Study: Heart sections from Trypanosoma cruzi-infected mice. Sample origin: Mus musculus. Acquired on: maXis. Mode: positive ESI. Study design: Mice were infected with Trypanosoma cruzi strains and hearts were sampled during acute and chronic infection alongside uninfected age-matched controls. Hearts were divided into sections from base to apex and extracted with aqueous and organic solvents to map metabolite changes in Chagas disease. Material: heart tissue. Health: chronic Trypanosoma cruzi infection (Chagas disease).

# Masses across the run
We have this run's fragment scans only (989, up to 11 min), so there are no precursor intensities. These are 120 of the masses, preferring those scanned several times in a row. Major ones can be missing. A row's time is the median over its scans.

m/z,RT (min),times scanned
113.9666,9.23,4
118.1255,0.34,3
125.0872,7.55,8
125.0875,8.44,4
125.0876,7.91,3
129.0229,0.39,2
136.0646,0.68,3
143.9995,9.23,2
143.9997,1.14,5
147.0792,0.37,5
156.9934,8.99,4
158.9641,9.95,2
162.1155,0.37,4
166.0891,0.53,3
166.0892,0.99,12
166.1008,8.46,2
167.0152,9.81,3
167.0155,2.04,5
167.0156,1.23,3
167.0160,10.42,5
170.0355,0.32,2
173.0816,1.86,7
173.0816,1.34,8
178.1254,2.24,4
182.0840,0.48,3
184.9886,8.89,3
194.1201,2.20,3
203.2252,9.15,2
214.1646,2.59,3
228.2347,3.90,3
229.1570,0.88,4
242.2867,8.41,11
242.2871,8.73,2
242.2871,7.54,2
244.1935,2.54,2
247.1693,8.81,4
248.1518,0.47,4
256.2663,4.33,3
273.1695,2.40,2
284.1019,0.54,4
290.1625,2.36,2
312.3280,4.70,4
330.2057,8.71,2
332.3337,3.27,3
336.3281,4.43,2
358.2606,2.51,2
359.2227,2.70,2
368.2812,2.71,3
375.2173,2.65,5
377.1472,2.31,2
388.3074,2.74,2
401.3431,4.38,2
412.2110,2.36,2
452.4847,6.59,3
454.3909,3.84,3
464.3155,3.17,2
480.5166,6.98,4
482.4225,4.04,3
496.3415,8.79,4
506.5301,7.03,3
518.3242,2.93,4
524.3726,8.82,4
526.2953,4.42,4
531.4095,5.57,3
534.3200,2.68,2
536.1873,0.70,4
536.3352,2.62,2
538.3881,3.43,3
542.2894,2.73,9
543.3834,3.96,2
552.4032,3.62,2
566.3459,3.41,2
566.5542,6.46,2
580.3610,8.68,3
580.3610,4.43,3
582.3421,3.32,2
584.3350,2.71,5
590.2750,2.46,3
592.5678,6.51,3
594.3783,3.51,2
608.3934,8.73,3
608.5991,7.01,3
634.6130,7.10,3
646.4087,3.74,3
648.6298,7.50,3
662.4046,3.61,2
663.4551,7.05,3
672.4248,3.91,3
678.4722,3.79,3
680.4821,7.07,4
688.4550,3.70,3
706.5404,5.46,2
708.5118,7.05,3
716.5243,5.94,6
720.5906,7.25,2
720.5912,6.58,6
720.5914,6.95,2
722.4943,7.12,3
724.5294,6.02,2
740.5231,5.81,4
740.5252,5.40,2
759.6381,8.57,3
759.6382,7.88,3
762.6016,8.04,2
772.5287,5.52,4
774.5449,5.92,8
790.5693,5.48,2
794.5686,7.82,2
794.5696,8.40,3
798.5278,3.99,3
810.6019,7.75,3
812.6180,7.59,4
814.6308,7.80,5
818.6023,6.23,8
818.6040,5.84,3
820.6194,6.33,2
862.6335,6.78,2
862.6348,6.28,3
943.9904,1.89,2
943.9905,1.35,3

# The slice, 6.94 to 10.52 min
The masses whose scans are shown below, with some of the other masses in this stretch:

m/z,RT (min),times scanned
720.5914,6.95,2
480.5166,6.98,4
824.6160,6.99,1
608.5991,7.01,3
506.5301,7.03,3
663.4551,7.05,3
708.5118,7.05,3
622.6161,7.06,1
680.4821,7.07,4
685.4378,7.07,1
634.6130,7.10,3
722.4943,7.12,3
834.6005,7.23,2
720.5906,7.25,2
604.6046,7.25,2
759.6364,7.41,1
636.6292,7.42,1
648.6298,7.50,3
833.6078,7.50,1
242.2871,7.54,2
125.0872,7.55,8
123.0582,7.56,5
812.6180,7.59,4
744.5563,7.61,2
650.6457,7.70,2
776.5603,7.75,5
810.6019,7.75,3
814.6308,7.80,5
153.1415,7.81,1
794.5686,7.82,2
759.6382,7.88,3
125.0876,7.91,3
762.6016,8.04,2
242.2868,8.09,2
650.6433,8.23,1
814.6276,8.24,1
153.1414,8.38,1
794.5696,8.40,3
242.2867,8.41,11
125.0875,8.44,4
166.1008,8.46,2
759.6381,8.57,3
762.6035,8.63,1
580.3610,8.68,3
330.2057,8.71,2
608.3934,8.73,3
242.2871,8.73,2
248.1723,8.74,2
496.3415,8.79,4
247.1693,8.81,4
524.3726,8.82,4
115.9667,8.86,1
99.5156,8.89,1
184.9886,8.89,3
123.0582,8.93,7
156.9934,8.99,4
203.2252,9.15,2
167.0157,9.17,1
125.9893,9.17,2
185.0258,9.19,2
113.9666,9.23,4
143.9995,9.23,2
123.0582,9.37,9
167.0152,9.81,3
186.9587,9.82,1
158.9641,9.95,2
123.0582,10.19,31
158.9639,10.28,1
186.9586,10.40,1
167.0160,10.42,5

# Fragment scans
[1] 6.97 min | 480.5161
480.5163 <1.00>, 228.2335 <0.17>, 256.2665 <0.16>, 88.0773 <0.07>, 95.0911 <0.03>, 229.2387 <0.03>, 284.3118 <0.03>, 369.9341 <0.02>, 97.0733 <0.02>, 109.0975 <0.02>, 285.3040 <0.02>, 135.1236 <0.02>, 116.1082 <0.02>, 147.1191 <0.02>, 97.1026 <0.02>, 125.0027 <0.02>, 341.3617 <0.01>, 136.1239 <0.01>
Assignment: Best ion formula, uncertain: C32H66NO+.
Candidates for C32H65NO [M+H]+, with the chance of each:
0.39 N-octadecyltetradecanamide, CCCCCCCCCCCCCCCCCCNC(=O)CCCCCCCCCCCCC
0.13 N-hexadecylhexadecanamide, CCCCCCCCCCCCCCCCNC(=O)CCCCCCCCCCCCCCC
0.48 other
Peak formulas, by exact mass:
88.0773: C4H10NO+
97.1026: C7H13+
116.1082: C6H14NO+
228.2335: C14H30NO+
256.2665: C16H34NO+
480.5163: C32H66NO+ precursor

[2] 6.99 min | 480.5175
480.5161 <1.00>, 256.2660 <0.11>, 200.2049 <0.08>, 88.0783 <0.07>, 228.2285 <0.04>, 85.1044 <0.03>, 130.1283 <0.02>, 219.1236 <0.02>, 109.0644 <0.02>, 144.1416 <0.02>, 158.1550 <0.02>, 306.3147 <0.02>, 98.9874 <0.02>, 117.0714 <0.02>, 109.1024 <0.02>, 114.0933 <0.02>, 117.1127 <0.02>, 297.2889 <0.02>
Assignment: Best ion formula, uncertain: C32H66NO+. A better scan would help confirm this.

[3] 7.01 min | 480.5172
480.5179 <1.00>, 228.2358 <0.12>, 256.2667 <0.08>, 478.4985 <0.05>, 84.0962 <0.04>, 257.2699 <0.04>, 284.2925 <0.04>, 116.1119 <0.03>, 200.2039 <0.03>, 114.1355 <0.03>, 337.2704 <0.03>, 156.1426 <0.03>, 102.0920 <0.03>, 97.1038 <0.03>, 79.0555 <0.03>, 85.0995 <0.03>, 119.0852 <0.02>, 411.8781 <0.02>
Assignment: Best ion formula, uncertain: C32H66NO+. A better scan would help confirm this.

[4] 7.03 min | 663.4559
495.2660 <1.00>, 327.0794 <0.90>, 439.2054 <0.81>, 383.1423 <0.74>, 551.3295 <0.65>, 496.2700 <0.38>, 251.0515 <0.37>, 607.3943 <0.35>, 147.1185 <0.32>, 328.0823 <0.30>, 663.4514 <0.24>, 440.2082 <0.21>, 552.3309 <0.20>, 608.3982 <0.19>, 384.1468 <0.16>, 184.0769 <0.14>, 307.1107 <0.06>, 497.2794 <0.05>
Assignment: Level 3: C42H63O4P | [M+H]+ | Tris(2,4-di-tert-butylphenyl)phosphate or isomer | CC(C)(C)c1ccc(OP(=O)(Oc2ccc(C(C)(C)C)cc2C(C)(C)C)Oc2ccc(C(C)(C)C)cc2C(C)(C)C)c(C(C)(C)C)c1. (Organic acids and derivatives > Organic phosphoric acids and derivatives).
Peak formulas, by exact mass:
383.1423: C22H24O4P+
439.2054: C26H32O4P+
495.2660: C30H40O4P+ (loss of C12H24)
551.3295: C34H48O4P+ (loss of C8H16)
607.3943: C38H56O4P+ (loss of C4H8)
663.4514: C42H64O4P+ precursor

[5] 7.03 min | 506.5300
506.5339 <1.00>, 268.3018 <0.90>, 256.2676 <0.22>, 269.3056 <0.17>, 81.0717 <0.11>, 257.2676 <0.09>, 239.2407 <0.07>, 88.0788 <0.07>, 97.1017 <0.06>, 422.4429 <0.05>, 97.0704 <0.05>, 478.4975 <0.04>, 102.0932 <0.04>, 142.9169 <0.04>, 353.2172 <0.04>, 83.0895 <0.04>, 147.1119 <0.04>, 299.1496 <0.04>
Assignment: Ion C34H68NO+, likely [M+H]+ of C34H67NO; structure open.
Candidates for C34H67NO [M+H]+, with the chance of each:
0.43 N-[(Z)-octadec-9-enyl]hexadecanamide, CCCCCCCCC=CCCCCCCCCNC(=O)CCCCCCCCCCCCCCC
0.57 other
Peak formulas, by exact mass:
81.0717: C6H9+
97.1017: C7H13+
102.0932: C5H12NO+
268.3018: C18H38N+
478.4975: C32H64NO+ (loss of C2H4)
506.5339: C34H68NO+ precursor

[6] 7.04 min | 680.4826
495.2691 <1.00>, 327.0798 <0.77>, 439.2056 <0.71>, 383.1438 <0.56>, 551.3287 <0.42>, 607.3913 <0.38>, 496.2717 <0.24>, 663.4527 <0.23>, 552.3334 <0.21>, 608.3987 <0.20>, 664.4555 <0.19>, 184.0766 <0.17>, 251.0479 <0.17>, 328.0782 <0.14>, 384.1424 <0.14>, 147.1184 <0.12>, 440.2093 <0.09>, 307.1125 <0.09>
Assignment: Comes out with scan 4, and together they fit one molecule, C42H63O4P, as [M+H]+ there and [M+NH4]+ here. [M+NH4]+ of C42H63O4P, probably Tris(2,4-di-tert-butylphenyl)phosphate, CC(C)(C)c1ccc(OP(=O)(Oc2ccc(C(C)(C)C)cc2C(C)(C)C)Oc2ccc(C(C)(C)C)cc2C(C)(C)C)c(C(C)(C)C)c1. Likely class: Organic phosphoric acids and derivatives.
Candidates for C42H63O4P [M+NH4]+, with the chance of each:
0.71 Tris(2,4-di-tert-butylphenyl)phosphate, CC(C)(C)c1ccc(OP(=O)(Oc2ccc(C(C)(C)C)cc2C(C)(C)C)Oc2ccc(C(C)(C)C)cc2C(C)(C)C)c(C(C)(C)C)c1
0.29 other
Peak formulas, by exact mass:
147.1184: C11H15+
383.1438: C22H24O4P+
439.2056: C26H32O4P+
495.2691: C30H40O4P+ (loss of C12H27N)
551.3287: C34H48O4P+ (loss of C8H19N)
607.3913: C38H56O4P+ (loss of C4H11N)
663.4527: C42H64O4P+ (loss of NH3)
664.4555: C41H63NO4P+ (loss of CH4)

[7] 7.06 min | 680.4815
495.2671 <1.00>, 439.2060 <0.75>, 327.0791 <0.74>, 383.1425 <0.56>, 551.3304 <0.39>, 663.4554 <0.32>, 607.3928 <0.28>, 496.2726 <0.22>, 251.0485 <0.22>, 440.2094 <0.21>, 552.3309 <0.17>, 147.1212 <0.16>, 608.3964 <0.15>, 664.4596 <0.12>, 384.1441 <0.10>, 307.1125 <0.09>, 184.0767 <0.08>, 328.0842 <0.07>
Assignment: Appears at about the same time as scan 4, and the two masses fit one molecule, C42H63O4P, as [M+H]+ there and [M+NH4]+ here. [M+NH4]+ of C42H63O4P, probably Tris(2,4-di-tert-butylphenyl)phosphate, CC(C)(C)c1ccc(OP(=O)(Oc2ccc(C(C)(C)C)cc2C(C)(C)C)Oc2ccc(C(C)(C)C)cc2C(C)(C)C)c(C(C)(C)C)c1. Likely class: Organic phosphoric acids and derivatives.
Candidates for C42H63O4P [M+NH4]+, with the chance of each:
0.71 Tris(2,4-di-tert-butylphenyl)phosphate, CC(C)(C)c1ccc(OP(=O)(Oc2ccc(C(C)(C)C)cc2C(C)(C)C)Oc2ccc(C(C)(C)C)cc2C(C)(C)C)c(C(C)(C)C)c1
0.29 other
Peak formulas, by exact mass:
383.1425: C22H24O4P+
439.2060: C26H32O4P+
495.2671: C30H40O4P+ (loss of C12H27N)
551.3304: C34H48O4P+ (loss of C8H19N)
607.3928: C38H56O4P+ (loss of C4H11N)
663.4554: C42H64O4P+ (loss of NH3)

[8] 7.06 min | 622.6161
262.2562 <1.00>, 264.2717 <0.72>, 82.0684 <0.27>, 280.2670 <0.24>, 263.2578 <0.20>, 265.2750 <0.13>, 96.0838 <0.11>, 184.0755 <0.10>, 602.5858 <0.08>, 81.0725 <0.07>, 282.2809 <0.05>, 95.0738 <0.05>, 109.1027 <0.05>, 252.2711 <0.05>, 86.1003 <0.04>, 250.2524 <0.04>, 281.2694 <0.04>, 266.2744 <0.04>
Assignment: Lipid: Cer 40:1;O2 (C40H79NO3, [M+H]+).
Peak formulas, by exact mass:
109.1027: C8H13+
252.2711: C17H34N+
264.2717: C18H34N+
282.2809: C18H36NO+

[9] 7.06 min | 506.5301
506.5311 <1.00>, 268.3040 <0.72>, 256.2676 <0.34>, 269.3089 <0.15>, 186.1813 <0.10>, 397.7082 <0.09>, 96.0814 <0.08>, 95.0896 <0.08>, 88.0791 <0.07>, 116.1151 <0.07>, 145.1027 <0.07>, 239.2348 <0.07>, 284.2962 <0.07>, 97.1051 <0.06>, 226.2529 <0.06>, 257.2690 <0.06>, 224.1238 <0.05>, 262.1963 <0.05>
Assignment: Best ion formula, uncertain: C34H68NO+. A better scan would help confirm this. Much of the strong signal is not assigned to this ion.

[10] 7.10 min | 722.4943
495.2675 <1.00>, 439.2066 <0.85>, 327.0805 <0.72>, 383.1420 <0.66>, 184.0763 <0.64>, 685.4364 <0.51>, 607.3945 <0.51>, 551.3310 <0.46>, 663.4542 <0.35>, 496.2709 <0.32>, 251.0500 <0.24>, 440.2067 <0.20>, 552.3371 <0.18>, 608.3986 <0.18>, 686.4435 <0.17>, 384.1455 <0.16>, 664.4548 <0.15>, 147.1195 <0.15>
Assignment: Probably PC 29:1;O2, C37H72NO10P, as [M+H]+. A better scan would help confirm this.
Peak formulas, by exact mass:
439.2066: C19H36O9P+
440.2067: C18H35NO9P+
495.2675: C23H44O9P+
551.3310: C27H52O9P+ (loss of C10H21NO)
607.3945: C31H60O9P+ (loss of C6H13NO)
663.4542: C35H68O9P+ (loss of C2H5NO)

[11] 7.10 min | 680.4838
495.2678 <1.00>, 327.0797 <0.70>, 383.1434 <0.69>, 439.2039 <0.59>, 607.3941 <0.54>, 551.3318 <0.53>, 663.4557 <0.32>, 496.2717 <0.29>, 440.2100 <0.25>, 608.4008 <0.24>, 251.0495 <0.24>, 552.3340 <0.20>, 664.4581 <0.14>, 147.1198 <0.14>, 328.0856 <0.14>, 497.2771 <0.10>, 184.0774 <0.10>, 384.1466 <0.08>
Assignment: Elutes with scan 4, and the two masses fit one molecule, C42H63O4P, as [M+H]+ there and [M+NH4]+ here. [M+NH4]+ of C42H63O4P, probably Tris(2,4-di-tert-butylphenyl)phosphate, CC(C)(C)c1ccc(OP(=O)(Oc2ccc(C(C)(C)C)cc2C(C)(C)C)Oc2ccc(C(C)(C)C)cc2C(C)(C)C)c(C(C)(C)C)c1. Likely class: Organic phosphoric acids and derivatives.
Candidates for C42H63O4P [M+NH4]+, with the chance of each:
0.71 Tris(2,4-di-tert-butylphenyl)phosphate, CC(C)(C)c1ccc(OP(=O)(Oc2ccc(C(C)(C)C)cc2C(C)(C)C)Oc2ccc(C(C)(C)C)cc2C(C)(C)C)c(C(C)(C)C)c1
0.29 other
Peak formulas, by exact mass:
383.1434: C22H24O4P+
439.2039: C26H32O4P+
495.2678: C30H40O4P+ (loss of C12H27N)
551.3318: C34H48O4P+ (loss of C8H19N)
607.3941: C38H56O4P+ (loss of C4H11N)
663.4557: C42H64O4P+ (loss of NH3)

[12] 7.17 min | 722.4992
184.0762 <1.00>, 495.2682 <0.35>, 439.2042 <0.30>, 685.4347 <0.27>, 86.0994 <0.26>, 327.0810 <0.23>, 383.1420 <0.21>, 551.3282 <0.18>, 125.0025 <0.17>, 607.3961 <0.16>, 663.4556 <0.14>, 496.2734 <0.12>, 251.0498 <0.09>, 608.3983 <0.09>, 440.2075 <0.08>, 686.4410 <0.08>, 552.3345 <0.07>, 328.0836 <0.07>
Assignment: Probably PC 29:1;O2, C37H72NO10P, as [M+H]+.
Peak formulas, by exact mass:
495.2682: C23H44O9P+
607.3961: C31H60O9P+ (loss of C6H13NO)
608.3983: C30H59NO9P+ (loss of C7H14O)
663.4556: C35H68O9P+ (loss of C2H5NO)

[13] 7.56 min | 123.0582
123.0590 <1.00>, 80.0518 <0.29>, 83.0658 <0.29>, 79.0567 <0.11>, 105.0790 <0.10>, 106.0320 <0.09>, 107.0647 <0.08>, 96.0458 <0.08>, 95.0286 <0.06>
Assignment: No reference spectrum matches. No formula scored well. Mass differences fit NH3 to 106.0320, HNCO to 80.0518.

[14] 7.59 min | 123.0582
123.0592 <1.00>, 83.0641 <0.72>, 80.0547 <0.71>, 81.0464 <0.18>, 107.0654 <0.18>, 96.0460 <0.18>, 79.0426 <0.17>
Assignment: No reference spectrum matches. No formula scored well. Low-mass fragments fit 96.0460 C5H6NO+, 81.0464 C4H5N2+.

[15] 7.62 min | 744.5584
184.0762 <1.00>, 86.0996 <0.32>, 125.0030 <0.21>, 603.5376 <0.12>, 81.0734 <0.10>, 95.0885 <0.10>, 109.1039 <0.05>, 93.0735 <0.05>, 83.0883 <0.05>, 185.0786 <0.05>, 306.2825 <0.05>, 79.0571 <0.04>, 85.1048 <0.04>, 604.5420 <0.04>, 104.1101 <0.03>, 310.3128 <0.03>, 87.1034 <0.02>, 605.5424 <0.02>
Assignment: Composition C41H79NO8P+; not identified further. Likely class: Glycerophospholipids. A better scan would help confirm this.
Peak formulas, by exact mass:
306.2825: C20H36NO+
603.5376: C39H71O4+ (loss of C2H8NO4P)

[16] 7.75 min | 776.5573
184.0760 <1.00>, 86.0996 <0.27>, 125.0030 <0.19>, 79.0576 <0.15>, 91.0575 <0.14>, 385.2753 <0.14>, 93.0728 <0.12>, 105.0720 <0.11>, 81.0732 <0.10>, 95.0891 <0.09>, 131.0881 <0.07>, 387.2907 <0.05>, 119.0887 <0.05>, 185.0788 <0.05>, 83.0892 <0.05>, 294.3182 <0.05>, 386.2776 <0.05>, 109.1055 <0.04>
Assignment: Best ion formula, uncertain: C45H79NO7P+. Likely class: Glycerophospholipids. A better scan would help confirm this.
Peak formulas, by exact mass:
294.3182: C20H40N+
387.2907: C25H39O3+

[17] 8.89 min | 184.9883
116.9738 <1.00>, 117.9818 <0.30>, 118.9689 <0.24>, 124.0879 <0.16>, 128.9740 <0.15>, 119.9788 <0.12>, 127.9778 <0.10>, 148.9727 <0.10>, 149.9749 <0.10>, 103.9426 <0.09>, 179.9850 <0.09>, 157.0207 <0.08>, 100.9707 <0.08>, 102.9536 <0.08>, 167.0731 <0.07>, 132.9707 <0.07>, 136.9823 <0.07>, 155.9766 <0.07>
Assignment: Likely inorganic or metal-containing ion. A better scan would help confirm this.

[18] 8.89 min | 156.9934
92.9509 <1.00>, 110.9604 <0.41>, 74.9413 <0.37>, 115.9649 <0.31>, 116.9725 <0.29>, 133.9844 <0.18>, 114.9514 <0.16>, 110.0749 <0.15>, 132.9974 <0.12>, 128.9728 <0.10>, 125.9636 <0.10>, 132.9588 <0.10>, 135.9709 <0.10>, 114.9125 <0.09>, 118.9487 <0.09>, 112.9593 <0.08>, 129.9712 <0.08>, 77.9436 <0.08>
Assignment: Likely inorganic or metal-containing ion.

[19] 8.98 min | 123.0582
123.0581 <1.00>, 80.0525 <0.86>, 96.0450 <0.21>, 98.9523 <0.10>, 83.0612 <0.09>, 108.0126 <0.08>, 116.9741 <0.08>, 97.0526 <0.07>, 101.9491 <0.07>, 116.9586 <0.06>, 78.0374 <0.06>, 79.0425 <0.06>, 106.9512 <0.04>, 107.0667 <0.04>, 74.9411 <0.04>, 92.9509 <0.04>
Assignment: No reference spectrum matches. No formula scored well. Mass differences fit HNCO to 80.0525.

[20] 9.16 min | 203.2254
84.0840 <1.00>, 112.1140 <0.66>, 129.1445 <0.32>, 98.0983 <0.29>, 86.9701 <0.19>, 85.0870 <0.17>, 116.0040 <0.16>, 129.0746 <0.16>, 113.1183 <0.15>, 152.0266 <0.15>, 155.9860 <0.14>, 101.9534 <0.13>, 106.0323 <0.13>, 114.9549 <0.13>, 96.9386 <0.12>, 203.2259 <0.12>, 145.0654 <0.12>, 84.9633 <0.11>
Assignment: Best ion formula, uncertain: C10H27N4+. A better scan would help confirm this. Much of the strong signal is not assigned to this ion.

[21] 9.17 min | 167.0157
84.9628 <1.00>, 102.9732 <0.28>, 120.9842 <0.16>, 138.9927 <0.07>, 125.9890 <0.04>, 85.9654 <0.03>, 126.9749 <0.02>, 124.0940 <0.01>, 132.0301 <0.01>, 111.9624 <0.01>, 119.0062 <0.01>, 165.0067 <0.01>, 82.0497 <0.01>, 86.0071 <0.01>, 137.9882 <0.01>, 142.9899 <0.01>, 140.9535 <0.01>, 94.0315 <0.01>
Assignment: Likely inorganic or metal-containing ion.

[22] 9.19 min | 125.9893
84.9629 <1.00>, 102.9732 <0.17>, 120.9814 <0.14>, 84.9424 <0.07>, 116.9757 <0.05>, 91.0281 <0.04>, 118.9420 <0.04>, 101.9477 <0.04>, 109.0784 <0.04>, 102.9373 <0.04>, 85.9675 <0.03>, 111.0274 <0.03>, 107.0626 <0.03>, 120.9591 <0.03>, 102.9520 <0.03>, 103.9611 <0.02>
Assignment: Likely inorganic or metal-containing ion.

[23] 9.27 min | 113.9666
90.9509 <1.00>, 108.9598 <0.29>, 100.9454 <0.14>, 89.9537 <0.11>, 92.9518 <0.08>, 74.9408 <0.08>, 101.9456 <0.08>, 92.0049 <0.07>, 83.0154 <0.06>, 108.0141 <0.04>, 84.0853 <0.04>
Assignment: Reads as iron adduct ion (FeC2H4NO+).

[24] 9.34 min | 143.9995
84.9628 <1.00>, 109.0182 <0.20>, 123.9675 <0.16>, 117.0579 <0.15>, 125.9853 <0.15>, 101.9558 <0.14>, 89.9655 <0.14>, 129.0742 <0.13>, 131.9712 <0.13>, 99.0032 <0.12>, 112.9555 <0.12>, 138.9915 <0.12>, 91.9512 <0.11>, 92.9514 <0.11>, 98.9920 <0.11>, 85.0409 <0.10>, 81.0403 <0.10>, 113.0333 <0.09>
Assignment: Likely inorganic or metal-containing ion. A better scan would help confirm this.

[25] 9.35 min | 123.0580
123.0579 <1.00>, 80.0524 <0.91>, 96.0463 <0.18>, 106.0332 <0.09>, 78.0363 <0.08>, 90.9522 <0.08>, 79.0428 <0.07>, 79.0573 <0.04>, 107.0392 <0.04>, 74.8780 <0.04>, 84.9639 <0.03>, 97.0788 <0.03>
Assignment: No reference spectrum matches. No formula scored well. Mass differences fit HCN to 96.0463, HNCO to 80.0524.

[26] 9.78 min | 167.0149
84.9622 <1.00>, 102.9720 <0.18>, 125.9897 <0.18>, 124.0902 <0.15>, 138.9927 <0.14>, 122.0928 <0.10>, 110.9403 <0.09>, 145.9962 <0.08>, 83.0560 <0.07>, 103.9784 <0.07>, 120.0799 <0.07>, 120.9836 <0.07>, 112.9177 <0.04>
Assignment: Likely inorganic or metal-containing ion.

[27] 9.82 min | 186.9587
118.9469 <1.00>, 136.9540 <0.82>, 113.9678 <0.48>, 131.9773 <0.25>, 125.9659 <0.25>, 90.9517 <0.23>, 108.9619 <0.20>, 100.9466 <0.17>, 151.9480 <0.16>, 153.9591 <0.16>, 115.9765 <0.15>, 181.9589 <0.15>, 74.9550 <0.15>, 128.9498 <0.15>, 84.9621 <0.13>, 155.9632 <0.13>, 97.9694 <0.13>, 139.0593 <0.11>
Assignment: Likely inorganic or metal-containing ion.

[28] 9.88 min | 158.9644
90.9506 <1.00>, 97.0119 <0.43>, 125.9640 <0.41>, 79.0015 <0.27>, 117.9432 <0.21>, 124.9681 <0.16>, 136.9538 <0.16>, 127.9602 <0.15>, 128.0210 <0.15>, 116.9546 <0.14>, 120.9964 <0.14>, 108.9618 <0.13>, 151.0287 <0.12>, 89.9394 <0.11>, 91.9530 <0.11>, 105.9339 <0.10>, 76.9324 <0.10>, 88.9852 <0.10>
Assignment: Likely salt cluster ion. A better scan would help confirm this.

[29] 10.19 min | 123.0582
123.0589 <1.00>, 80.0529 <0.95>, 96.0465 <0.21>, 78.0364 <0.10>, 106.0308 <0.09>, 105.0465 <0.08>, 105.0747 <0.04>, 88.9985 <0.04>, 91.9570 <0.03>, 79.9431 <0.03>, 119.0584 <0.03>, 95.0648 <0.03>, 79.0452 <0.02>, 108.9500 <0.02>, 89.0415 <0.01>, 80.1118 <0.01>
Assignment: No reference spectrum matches. No formula scored well. Mass differences fit HCN to 96.0465, HNCO to 80.0529, CH3NO to 78.0364.

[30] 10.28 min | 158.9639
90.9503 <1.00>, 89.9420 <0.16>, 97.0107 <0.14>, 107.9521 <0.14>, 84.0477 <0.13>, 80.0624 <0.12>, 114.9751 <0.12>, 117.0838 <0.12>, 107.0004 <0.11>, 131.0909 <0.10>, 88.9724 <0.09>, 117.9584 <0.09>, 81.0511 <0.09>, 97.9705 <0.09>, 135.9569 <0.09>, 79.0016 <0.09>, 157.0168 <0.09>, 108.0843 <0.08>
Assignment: Likely salt cluster ion. A better scan would help confirm this.

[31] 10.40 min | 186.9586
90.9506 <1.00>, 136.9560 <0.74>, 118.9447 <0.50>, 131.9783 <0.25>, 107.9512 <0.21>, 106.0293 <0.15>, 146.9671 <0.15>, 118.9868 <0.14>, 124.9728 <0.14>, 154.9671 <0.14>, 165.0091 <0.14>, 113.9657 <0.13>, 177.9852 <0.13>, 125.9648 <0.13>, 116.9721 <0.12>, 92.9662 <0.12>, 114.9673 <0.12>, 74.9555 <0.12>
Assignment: Likely inorganic or metal-containing ion. A better scan would help confirm this.

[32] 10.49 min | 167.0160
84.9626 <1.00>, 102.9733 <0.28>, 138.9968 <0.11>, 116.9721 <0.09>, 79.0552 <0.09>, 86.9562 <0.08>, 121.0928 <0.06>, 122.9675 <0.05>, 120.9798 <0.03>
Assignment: Likely inorganic or metal-containing ion.

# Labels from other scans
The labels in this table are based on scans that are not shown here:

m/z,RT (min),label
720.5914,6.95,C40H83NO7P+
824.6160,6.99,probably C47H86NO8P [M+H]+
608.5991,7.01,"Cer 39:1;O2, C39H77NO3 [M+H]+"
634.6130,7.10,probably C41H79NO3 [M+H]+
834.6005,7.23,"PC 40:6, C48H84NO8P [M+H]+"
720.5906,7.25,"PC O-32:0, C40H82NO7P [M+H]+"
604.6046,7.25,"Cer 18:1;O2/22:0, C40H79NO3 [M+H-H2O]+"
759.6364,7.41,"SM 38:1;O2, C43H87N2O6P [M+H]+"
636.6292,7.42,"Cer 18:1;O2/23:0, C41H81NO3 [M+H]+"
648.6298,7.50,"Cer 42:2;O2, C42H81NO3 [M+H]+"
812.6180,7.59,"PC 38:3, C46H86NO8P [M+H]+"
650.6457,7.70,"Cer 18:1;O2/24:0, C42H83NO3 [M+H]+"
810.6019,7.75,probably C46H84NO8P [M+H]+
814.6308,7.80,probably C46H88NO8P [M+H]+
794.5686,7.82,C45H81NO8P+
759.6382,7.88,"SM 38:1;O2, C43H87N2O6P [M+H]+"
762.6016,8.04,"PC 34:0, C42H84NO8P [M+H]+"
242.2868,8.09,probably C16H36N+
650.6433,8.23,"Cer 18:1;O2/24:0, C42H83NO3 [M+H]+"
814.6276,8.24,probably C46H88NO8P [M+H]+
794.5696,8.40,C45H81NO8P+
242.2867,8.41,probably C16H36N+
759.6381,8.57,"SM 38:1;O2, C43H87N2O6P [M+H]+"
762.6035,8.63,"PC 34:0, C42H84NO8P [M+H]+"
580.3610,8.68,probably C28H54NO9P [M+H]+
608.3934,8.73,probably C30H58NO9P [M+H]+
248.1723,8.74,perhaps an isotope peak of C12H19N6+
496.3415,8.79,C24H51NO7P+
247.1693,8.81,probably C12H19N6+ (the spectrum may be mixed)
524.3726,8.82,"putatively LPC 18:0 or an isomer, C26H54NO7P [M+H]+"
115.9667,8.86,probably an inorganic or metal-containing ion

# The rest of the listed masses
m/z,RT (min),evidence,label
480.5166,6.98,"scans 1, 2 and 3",tentatively C32H66NO+
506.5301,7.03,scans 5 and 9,probably C34H67NO [M+H]+
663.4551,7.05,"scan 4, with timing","probably [M+H]+ of the molecule that gives 680.4821 (likely Tris(2,4-di-tert-butylphenyl)phosphate), usually a lab contaminant"
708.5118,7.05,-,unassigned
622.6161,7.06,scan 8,"Cer 40:1;O2, C40H79NO3 [M+H]+"
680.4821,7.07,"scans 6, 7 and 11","likely Tris(2,4-di-tert-butylphenyl)phosphate, C42H63O4P [M+NH4]+, usually a lab contaminant"
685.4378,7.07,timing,"probably [M+Na]+ of the molecule that gives 680.4821 (likely Tris(2,4-di-tert-butylphenyl)phosphate), usually a lab contaminant"
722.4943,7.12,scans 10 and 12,"likely PC 29:1;O2, C37H72NO10P [M+H]+"
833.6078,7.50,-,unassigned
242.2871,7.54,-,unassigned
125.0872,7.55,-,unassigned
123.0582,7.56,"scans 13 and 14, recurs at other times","unassigned (perhaps background, or a peak's tail)"
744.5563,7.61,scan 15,probably C41H79NO8P+
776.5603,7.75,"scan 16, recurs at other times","tentatively C45H79NO7P+ (perhaps background, or a peak's tail)"
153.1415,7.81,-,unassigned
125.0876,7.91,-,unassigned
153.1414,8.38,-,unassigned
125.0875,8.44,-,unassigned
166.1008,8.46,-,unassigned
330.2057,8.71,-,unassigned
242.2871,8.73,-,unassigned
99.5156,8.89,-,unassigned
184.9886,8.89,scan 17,probably an inorganic or metal-containing ion
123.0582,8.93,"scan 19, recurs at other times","unassigned (perhaps background, or a peak's tail)"
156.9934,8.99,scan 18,probably an inorganic or metal-containing ion
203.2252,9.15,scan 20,tentatively C10H27N4+ (the spectrum may be mixed)
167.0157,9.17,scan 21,probably an inorganic or metal-containing ion
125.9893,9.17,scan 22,probably an inorganic or metal-containing ion
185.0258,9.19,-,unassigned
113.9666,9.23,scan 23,probably an iron adduct ion
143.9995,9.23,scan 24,probably an inorganic or metal-containing ion
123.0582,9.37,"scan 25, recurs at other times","unassigned (perhaps background, or a peak's tail)"
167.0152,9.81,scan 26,probably an inorganic or metal-containing ion
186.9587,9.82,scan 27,probably an inorganic or metal-containing ion
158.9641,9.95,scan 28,probably a salt cluster ion
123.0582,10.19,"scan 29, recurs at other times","unassigned (perhaps background, or a peak's tail)"
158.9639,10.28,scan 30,probably a salt cluster ion
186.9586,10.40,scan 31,probably an inorganic or metal-containing ion
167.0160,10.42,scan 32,probably an inorganic or metal-containing ion

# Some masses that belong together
- At 7.07 min, 3 masses probably come from one molecule, likely Tris(2,4-di-tert-butylphenyl)phosphate (C42H63O4P), usually a lab contaminant: 680.4821 [M+NH4]+, 663.4551 [M+H]+ and 685.4378 [M+Na]+.